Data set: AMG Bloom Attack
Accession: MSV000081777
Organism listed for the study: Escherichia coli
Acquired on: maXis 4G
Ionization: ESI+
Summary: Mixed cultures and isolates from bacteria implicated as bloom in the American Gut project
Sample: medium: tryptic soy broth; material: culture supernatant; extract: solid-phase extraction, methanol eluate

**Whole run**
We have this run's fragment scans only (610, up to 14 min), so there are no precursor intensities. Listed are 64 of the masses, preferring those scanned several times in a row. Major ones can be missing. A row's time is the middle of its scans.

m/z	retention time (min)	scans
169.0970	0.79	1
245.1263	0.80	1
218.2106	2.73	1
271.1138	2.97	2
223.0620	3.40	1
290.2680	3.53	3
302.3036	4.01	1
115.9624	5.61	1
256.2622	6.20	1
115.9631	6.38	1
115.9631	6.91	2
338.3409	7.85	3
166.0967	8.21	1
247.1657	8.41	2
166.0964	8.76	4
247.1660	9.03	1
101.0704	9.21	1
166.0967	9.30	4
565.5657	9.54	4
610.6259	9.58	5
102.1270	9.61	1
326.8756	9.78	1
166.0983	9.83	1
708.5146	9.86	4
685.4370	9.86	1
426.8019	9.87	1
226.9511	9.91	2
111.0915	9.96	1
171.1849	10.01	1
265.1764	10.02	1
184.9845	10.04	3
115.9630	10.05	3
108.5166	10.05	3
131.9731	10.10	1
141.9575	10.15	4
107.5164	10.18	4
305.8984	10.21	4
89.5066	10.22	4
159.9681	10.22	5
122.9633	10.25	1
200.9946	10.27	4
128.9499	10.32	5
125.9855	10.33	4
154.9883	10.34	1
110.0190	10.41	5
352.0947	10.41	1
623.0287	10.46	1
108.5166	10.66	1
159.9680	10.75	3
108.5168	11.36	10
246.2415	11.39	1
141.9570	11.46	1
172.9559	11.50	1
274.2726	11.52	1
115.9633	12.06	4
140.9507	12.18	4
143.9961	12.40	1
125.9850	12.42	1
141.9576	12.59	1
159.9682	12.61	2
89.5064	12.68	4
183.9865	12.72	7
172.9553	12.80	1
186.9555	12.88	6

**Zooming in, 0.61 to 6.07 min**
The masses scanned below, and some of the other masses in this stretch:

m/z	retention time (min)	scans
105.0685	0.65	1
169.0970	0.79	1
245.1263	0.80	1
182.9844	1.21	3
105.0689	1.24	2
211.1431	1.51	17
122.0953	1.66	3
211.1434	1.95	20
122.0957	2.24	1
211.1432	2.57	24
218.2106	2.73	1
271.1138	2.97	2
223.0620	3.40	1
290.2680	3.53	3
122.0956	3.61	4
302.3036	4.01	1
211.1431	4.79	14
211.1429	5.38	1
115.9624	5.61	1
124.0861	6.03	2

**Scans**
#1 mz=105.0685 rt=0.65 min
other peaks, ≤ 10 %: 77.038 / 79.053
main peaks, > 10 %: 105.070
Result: Tentative composition C8H9+.
Fragment ions:
- 105.070 C8H9+ (precursor)
- 79.053 C6H7+ (C2H2 lost)
- 77.038 C6H5+ (C2H4 lost)

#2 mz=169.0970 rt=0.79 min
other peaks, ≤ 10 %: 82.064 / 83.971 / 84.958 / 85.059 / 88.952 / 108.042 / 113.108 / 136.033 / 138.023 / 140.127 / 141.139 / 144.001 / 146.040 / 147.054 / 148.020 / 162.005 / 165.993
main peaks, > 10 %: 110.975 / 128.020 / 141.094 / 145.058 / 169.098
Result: Tentative composition C8H13N2O2+. This scan alone may not settle the call.

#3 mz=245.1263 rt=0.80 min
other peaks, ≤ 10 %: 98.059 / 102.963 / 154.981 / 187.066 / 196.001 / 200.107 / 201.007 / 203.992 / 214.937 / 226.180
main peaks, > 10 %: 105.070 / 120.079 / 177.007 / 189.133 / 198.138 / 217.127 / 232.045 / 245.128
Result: Tentative composition C14H17N2O2+. This scan alone may not settle the call.

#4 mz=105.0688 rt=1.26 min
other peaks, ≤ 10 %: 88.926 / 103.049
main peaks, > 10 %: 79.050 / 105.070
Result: Composition C8H9+; not identified further. This scan alone may not settle the call.

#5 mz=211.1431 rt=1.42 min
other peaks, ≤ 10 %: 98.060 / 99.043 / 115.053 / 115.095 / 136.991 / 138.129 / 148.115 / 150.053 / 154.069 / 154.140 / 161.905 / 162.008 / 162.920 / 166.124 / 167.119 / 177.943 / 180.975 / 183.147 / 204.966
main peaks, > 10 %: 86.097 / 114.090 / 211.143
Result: [M+H]+ of C11H18N2O2; a weak lead is Cyclo(proline-leucine), CC(C)CC1NC(=O)C2CCCN2C1=O or something close to it. Class: Carboxylic acids and derivatives.
Fragment ions:
- 211.143 C11H19N2O2+ (precursor)
- 183.147 C10H19N2O+ (CO lost)
- 167.119 C9H15N2O+ (C2H4O lost)
- 138.129 C9H16N+ (C2H3NO2 lost)
- 115.053 C9H7+
- 114.090 C6H12NO+ (C5H7NO lost)
- 99.043 C5H7O2+
- 98.060 C5H8NO+
- 86.097 C5H12N+

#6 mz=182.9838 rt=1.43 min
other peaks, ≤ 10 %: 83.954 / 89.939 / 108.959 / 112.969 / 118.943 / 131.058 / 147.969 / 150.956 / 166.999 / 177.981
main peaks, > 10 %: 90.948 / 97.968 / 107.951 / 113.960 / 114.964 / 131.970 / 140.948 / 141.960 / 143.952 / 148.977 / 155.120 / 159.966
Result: Reads as inorganic or metal-containing ion.

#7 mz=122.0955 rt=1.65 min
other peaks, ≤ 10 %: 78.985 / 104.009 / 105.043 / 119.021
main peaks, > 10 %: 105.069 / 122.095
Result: Tentative composition C8H12N+.
Fragment ions:
- 122.095 C8H12N+ (precursor)
- 105.069 C8H9+ (NH3 lost)

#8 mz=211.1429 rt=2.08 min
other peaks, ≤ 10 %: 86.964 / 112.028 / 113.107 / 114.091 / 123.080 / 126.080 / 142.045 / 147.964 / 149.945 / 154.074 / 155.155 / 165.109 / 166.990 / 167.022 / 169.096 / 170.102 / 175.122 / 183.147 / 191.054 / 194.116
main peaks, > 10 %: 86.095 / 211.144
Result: Tentative composition C11H19N2O2+.
Fragment ions:
- 211.144 C11H19N2O2+ (precursor)
- 194.116 C11H16NO2+ (NH3 lost)
- 183.147 C10H19N2O+ (CO lost)
- 175.122 C11H15N2+ (2 H2O lost)
- 169.096 C8H13N2O2+ (C3H6 lost)
- 155.155 C9H19N2+ (C2O2 lost)
- 123.080 C8H11O+ (C3H8N2O lost)
- 114.091 C6H12NO+ (C5H7NO lost)
- 113.107 C6H13N2+ (C5H6O2 lost)
- 86.095 C5H12N+

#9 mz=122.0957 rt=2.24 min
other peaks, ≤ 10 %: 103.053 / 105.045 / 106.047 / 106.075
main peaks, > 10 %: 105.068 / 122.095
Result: Composition C8H12N+; not identified further. This scan alone may not settle the call.

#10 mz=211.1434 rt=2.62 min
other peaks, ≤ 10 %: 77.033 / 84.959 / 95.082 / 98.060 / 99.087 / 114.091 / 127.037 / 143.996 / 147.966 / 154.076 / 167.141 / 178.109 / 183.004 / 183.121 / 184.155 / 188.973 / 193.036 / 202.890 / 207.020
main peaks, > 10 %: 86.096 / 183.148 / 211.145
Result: Ion C11H19N2O2+, likely [M+H]+ of C11H18N2O2; structure open.

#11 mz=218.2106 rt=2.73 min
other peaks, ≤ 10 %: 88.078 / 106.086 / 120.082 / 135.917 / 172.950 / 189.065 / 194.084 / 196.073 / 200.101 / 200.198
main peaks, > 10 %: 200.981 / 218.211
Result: Tentative composition C12H28NO2+. This scan alone may not settle the call.

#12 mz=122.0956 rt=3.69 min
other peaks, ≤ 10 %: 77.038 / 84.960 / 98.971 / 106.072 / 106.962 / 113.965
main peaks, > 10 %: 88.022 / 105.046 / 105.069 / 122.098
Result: Composition C8H12N+; not identified further. This scan alone may not settle the call.
Fragment ions:
- 105.069 C8H9+ (NH3 lost)
- 77.038 C6H5+ (C2H7N lost)

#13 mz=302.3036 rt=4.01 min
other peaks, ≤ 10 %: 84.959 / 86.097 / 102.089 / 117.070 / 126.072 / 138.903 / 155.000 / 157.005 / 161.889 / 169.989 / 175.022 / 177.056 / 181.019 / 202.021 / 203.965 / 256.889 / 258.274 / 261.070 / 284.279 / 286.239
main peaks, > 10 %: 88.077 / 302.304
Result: Composition C18H40NO2+; not identified further. This scan alone may not settle the call.

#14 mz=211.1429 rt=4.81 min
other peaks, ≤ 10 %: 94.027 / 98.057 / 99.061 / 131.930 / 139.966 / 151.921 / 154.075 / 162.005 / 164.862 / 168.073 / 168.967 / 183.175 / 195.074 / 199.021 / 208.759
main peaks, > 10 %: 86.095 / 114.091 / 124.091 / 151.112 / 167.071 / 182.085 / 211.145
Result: Composition C11H19N2O2+; not identified further. This scan alone may not settle the call.

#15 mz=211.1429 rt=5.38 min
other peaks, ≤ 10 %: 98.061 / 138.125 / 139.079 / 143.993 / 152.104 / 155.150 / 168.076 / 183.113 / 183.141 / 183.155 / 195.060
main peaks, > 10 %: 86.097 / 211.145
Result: Ion C11H19N2O2+, likely [M+H]+ of C11H18N2O2; structure open.

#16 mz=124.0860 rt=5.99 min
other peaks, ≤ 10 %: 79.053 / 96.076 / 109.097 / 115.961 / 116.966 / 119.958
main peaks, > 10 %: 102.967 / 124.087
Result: Tentative composition C6H10N3+. This scan alone may not settle the call.

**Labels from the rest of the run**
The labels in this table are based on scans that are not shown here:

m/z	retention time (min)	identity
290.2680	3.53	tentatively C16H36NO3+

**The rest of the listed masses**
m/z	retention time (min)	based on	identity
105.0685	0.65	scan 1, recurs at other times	tentatively C8H9+ (perhaps background, or a peak's tail)
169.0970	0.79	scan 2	tentatively C8H13N2O2+
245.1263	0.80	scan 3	tentatively C14H17N2O2+
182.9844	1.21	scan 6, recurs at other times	probably an inorganic or metal-containing ion (perhaps background, or a peak's tail)
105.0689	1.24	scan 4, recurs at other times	probably C8H9+ (perhaps background, or a peak's tail)
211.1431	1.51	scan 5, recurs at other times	tentatively Cyclo(proline-leucine) or an isomer, C11H18N2O2 [M+H]+ (perhaps background, or a peak's tail)
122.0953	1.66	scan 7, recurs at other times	tentatively C8H12N+ (perhaps background, or a peak's tail)
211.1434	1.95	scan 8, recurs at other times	tentatively C11H19N2O2+ (perhaps background, or a peak's tail)
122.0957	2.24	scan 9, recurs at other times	probably C8H12N+ (perhaps background, or a peak's tail)
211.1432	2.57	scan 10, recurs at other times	probably C11H18N2O2 [M+H]+ (perhaps background, or a peak's tail)
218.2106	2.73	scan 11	tentatively C12H28NO2+
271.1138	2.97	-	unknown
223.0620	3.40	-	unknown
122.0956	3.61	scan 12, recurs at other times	probably C8H12N+ (perhaps background, or a peak's tail)
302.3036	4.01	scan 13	probably C18H40NO2+
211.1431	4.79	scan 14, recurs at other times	probably C11H19N2O2+ (perhaps background, or a peak's tail)
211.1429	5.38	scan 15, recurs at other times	probably C11H18N2O2 [M+H]+ (perhaps background, or a peak's tail)
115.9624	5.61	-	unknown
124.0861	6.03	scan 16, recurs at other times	tentatively C6H10N3+ (perhaps background, or a peak's tail)